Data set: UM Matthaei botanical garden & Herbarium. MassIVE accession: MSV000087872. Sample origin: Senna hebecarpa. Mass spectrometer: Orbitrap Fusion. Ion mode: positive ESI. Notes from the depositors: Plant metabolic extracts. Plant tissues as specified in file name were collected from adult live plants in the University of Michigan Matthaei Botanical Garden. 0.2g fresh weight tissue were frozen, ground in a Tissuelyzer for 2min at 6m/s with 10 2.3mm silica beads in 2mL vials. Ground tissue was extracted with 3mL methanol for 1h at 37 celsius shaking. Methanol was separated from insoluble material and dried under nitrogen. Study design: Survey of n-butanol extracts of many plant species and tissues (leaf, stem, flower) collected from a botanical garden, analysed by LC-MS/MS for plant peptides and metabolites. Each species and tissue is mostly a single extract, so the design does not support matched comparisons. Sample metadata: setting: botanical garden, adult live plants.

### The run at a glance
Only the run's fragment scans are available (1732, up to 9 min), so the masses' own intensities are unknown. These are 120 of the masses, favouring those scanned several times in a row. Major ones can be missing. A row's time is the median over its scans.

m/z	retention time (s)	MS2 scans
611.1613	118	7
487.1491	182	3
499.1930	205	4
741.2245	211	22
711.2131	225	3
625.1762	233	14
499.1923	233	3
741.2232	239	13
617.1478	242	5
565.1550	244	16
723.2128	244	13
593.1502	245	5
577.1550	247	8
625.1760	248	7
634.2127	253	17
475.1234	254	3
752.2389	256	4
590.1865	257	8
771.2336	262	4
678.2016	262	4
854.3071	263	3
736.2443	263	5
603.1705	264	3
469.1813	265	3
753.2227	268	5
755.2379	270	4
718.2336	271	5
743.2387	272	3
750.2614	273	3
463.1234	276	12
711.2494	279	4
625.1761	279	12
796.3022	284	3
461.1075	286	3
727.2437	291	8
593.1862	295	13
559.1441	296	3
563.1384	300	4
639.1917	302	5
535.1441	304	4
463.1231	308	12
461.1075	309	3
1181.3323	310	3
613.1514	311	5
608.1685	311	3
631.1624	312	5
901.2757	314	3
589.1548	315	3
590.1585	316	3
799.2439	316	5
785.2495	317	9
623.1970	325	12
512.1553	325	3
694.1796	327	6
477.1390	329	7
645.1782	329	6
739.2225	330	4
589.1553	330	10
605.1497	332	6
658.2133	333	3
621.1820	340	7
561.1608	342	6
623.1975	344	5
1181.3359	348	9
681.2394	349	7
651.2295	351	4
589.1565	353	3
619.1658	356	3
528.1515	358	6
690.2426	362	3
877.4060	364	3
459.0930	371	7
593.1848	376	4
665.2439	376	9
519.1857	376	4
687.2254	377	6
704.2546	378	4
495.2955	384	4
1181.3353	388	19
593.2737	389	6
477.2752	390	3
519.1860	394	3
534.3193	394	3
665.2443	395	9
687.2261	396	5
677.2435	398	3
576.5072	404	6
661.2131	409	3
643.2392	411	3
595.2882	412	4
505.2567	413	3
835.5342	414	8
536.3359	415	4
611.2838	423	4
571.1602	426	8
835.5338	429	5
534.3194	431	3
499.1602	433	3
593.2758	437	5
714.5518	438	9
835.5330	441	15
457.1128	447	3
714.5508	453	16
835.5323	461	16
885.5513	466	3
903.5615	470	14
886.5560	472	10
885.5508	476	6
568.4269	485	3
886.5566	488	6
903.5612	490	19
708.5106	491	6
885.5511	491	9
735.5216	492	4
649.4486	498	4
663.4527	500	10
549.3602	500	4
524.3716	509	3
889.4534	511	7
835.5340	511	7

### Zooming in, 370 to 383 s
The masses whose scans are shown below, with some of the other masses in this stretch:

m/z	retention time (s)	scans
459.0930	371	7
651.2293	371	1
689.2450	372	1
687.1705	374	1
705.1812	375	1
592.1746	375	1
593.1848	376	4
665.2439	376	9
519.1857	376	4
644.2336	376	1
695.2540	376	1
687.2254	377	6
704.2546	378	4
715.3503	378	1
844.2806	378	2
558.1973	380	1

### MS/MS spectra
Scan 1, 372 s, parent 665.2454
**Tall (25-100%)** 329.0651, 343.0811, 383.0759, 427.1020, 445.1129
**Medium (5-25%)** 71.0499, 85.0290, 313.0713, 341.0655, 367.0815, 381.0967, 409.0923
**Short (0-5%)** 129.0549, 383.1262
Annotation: C32H41O15+; most likely C32H40O15 as [M+H]+. No structure assigned. Estimated probability 0.82.
Annotated peaks:
71.0499 = C4H7O+
85.0290 = C4H5O2+
129.0549 = C6H9O3+
313.0713 = C17H13O6+
329.0651 = C17H13O7+
341.0655 = C18H13O7+
343.0811 = C18H15O7+
367.0815 = C20H15O7+
381.0967 = C21H17O7+
383.0759 = C20H15O8+
427.1020 = C22H19O9+
445.1129 = C22H21O10+

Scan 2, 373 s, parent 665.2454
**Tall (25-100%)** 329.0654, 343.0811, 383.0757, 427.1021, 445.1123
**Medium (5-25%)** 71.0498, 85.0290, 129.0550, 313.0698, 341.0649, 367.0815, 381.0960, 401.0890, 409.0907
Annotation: C32H41O15+; most likely C32H40O15 as [M+H]+. No structure assigned. Estimated probability 0.82.
Annotated peaks:
71.0498 = C4H7O+
85.0290 = C4H5O2+
129.0550 = C6H9O3+
313.0698 = C17H13O6+
329.0654 = C17H13O7+
341.0649 = C18H13O7+
343.0811 = C18H15O7+
367.0815 = C20H15O7+
381.0960 = C21H17O7+
383.0757 = C20H15O8+
401.0890 = C20H17O9+
427.1021 = C22H19O9+
445.1123 = C22H21O10+

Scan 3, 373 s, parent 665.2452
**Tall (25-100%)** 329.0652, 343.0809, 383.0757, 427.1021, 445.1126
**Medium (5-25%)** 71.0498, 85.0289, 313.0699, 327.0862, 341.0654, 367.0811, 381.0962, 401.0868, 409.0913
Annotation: C32H41O15+; most likely C32H40O15 as [M+H]+. No structure assigned. Estimated probability 0.82.
Annotated peaks:
71.0498 = C4H7O+
85.0289 = C4H5O2+
313.0699 = C17H13O6+
327.0862 = C18H15O6+
329.0652 = C17H13O7+
341.0654 = C18H13O7+
343.0809 = C18H15O7+
367.0811 = C20H15O7+
381.0962 = C21H17O7+
383.0757 = C20H15O8+
401.0868 = C20H17O9+
427.1021 = C22H19O9+
445.1126 = C22H21O10+

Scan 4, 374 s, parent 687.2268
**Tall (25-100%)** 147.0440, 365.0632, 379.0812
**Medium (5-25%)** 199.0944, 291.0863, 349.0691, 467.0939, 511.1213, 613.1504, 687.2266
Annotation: Appears at about the same time as scan 1, and the two masses fit one molecule, C32H40O15, as [M+H]+ there and [M+Na]+ here. So this ion is probably C32H40NaO15+.
Annotated peaks:
147.0440 = C9H7O2+
199.0944 = C8H16NaO4+
291.0863 = C15H15O6+
349.0691 = C18H14NaO6+
365.0632 = C18H14NaO7+
379.0812 = C21H15O7+
467.0939 = C22H20NaO10+
511.1213 = C24H24NaO11+
613.1504 = C28H30NaO14+ loss of C4H10O
687.2266 = precursor

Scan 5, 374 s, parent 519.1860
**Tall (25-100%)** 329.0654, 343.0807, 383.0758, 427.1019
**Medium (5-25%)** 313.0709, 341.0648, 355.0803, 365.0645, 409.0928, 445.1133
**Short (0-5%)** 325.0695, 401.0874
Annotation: C26H31O11+; most likely C26H30O11 as [M+H]+. No structure assigned. Much of the strong signal is not assigned to this ion.

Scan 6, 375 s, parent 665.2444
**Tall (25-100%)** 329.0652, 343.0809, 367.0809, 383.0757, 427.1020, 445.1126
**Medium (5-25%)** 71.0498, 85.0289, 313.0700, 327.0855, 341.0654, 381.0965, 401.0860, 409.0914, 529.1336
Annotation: C32H41O15+; most likely C32H40O15 as [M+H]+. No structure assigned. Estimated probability 0.82.
Annotated peaks:
71.0498 = C4H7O+
85.0289 = C4H5O2+
313.0700 = C17H13O6+
327.0855 = C18H15O6+
329.0652 = C17H13O7+
341.0654 = C18H13O7+
343.0809 = C18H15O7+
367.0809 = C20H15O7+
381.0965 = C21H17O7+
383.0757 = C20H15O8+
401.0860 = C20H17O9+
427.1020 = C22H19O9+
445.1126 = C22H21O10+

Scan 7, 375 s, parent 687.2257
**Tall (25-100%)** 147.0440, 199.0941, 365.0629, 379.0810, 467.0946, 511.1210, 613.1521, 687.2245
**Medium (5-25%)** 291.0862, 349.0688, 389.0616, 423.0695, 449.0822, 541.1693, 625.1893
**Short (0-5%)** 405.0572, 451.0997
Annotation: Elutes with scan 1, and together they fit one molecule, C32H40O15, as [M+H]+ there and [M+Na]+ here. That would make the ion C32H40NaO15+.
Annotated peaks:
147.0440 = C9H7O2+
199.0941 = C8H16NaO4+
291.0862 = C15H15O6+
349.0688 = C18H14NaO6+
365.0629 = C18H14NaO7+
389.0616 = C20H14NaO7+
405.0572 = C20H14NaO8+
423.0695 = C20H16NaO9+
451.0997 = C22H20NaO9+
467.0946 = C22H20NaO10+
511.1210 = C24H24NaO11+
541.1693 = C26H30NaO11+
613.1521 = C28H30NaO14+ loss of C4H10O
687.2245 = precursor

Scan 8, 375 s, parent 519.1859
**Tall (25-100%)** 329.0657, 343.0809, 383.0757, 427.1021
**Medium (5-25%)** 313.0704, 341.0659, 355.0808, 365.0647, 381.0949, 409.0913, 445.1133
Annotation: C26H31O11+; most likely C26H30O11 as [M+H]+. No structure assigned. Much of the strong signal is not assigned to this ion.

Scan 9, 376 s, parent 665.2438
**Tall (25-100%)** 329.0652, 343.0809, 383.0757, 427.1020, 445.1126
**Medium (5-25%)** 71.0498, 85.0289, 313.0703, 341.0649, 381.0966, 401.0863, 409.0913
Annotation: C32H41O15+; most likely C32H40O15 as [M+H]+. No structure assigned. Estimated probability 0.82.
Annotated peaks:
71.0498 = C4H7O+
85.0289 = C4H5O2+
313.0703 = C17H13O6+
329.0652 = C17H13O7+
341.0649 = C18H13O7+
343.0809 = C18H15O7+
381.0966 = C21H17O7+
383.0757 = C20H15O8+
401.0863 = C20H17O9+
427.1020 = C22H19O9+
445.1126 = C22H21O10+

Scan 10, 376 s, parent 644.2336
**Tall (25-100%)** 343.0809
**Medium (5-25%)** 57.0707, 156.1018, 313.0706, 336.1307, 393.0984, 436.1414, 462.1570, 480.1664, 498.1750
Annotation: Formula candidates: C32H38NO13+, score 0.52. If C32H38NO13+: peaks explained: 498.1750 C26H28NO9+, 480.1664 C26H26NO8+, 462.1570 C26H24NO7+, 436.1414 C24H22NO7+, 393.0984 C22H17O7+, 343.0809 C18H15O7+, 336.1307 C13H22NO9+, 313.0706 C17H13O6+, 156.1018 C8H14NO2+, 57.0707 C4H9+. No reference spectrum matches.

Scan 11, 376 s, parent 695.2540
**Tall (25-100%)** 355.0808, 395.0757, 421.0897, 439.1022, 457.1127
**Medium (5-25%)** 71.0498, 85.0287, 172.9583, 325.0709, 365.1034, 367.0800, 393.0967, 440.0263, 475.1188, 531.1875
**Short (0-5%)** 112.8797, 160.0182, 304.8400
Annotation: Best ion formula, uncertain: C33H43O16+. This scan alone may not settle the call. Much of the strong signal is not assigned to this ion.

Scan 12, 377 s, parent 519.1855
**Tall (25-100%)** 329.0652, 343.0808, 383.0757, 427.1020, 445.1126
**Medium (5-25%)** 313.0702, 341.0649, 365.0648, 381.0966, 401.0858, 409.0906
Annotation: C26H31O11+; most likely C26H30O11 as [M+H]+. No structure assigned. Much of the strong signal is not assigned to this ion.

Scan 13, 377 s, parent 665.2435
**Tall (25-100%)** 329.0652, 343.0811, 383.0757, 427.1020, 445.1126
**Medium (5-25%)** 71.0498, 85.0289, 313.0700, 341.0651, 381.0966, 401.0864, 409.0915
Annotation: C32H41O15+; most likely C32H40O15 as [M+H]+. No structure assigned. Estimated probability 0.82.
Annotated peaks:
71.0498 = C4H7O+
85.0289 = C4H5O2+
313.0700 = C17H13O6+
329.0652 = C17H13O7+
341.0651 = C18H13O7+
343.0811 = C18H15O7+
381.0966 = C21H17O7+
383.0757 = C20H15O8+
401.0864 = C20H17O9+
427.1020 = C22H19O9+
445.1126 = C22H21O10+

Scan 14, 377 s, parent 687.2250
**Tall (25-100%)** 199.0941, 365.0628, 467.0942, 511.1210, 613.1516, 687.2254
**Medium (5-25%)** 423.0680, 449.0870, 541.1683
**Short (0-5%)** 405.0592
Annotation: Elutes with scan 1, and together they fit one molecule, C32H40O15, as [M+H]+ there and [M+Na]+ here. The ion is then C32H40NaO15+.
Annotated peaks:
199.0941 = C8H16NaO4+
365.0628 = C18H14NaO7+
405.0592 = C20H14NaO8+
423.0680 = C20H16NaO9+
449.0870 = C22H18NaO9+
467.0942 = C22H20NaO10+
511.1210 = C24H24NaO11+
541.1683 = C26H30NaO11+
613.1516 = C28H30NaO14+ loss of C4H10O
687.2254 = precursor

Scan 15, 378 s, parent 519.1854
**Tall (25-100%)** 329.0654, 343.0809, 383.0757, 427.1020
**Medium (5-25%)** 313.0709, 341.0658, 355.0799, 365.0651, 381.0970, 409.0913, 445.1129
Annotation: C26H31O11+; most likely C26H30O11 as [M+H]+. No structure assigned. Much of the strong signal is not assigned to this ion.

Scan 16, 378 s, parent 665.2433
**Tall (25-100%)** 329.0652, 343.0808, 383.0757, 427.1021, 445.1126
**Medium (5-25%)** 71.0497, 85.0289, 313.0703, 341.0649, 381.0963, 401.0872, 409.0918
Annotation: C32H41O15+; most likely C32H40O15 as [M+H]+. No structure assigned. Estimated probability 0.82.
Annotated peaks:
71.0497 = C4H7O+
85.0289 = C4H5O2+
313.0703 = C17H13O6+
329.0652 = C17H13O7+
341.0649 = C18H13O7+
343.0808 = C18H15O7+
381.0963 = C21H17O7+
383.0757 = C20H15O8+
401.0872 = C20H17O9+
427.1021 = C22H19O9+
445.1126 = C22H21O10+

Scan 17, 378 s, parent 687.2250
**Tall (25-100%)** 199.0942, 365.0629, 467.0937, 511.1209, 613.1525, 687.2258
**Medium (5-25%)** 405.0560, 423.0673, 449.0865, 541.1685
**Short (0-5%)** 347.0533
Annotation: Comes out with scan 1, and the two masses fit one molecule, C32H40O15, as [M+H]+ there and [M+Na]+ here. So this ion is probably C32H40NaO15+.
Annotated peaks:
199.0942 = C8H16NaO4+
347.0533 = C18H12NaO6+
365.0629 = C18H14NaO7+
423.0673 = C20H16NaO9+
449.0865 = C22H18NaO9+
467.0937 = C22H20NaO10+
511.1209 = C24H24NaO11+
541.1685 = C26H30NaO11+
613.1525 = C28H30NaO14+ loss of C4H10O
687.2258 = precursor

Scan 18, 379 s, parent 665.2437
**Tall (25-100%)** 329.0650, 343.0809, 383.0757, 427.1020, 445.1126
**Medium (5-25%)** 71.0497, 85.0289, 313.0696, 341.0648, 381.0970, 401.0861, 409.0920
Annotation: C32H41O15+; most likely C32H40O15 as [M+H]+. No structure assigned. Estimated probability 0.82.
Annotated peaks:
71.0497 = C4H7O+
85.0289 = C4H5O2+
313.0696 = C17H13O6+
329.0650 = C17H13O7+
341.0648 = C18H13O7+
343.0809 = C18H15O7+
381.0970 = C21H17O7+
383.0757 = C20H15O8+
401.0861 = C20H17O9+
427.1020 = C22H19O9+
445.1126 = C22H21O10+

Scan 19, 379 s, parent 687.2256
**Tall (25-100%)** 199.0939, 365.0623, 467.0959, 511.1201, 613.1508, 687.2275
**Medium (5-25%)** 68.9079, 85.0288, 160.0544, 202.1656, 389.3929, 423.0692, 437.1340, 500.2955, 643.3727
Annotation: Elutes with scan 1, and the two masses fit one molecule, C32H40O15, as [M+H]+ there and [M+Na]+ here. The ion is then C32H40NaO15+.
Annotated peaks:
85.0288 = C4H5O2+
199.0939 = C8H16NaO4+
365.0623 = C18H14NaO7+
423.0692 = C20H16NaO9+
467.0959 = C22H20NaO10+
511.1201 = C24H24NaO11+
613.1508 = C28H30NaO14+ loss of C4H10O
687.2275 = precursor

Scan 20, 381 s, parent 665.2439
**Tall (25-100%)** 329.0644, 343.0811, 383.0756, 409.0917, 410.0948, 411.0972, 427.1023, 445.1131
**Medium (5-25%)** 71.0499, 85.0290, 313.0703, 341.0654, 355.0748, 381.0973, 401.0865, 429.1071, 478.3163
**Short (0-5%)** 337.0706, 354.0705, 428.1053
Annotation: C32H41O15+; most likely C32H40O15 as [M+H]+. No structure assigned. Estimated probability 0.80.
Annotated peaks:
71.0499 = C4H7O+
85.0290 = C4H5O2+
313.0703 = C17H13O6+
329.0644 = C17H13O7+
337.0706 = C19H13O6+
341.0654 = C18H13O7+
343.0811 = C18H15O7+
381.0973 = C21H17O7+
383.0756 = C20H15O8+
401.0865 = C20H17O9+
427.1023 = C22H19O9+
445.1131 = C22H21O10+

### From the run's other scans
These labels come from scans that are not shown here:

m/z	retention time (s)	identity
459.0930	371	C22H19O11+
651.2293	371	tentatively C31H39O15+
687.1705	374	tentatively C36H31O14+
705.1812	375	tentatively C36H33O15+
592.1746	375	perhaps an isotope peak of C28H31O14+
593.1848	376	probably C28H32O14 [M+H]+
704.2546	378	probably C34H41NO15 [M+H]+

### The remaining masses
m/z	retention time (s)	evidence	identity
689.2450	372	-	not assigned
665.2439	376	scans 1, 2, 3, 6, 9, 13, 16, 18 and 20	probably C32H40O15 [M+H]+
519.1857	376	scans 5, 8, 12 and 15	probably C26H30O11 [M+H]+ (the spectrum may be mixed)
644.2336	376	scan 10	not assigned
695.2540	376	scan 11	tentatively C33H43O16+ (the spectrum may be mixed)
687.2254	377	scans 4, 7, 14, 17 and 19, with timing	probably [M+Na]+ of the molecule that gives 665.2439 (C32H40O15)
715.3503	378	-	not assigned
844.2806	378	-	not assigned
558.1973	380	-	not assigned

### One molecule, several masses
- At 376 s, 2 masses probably come from one molecule, C32H40O15: 665.2439 [M+H]+ and 687.2254 [M+Na]+.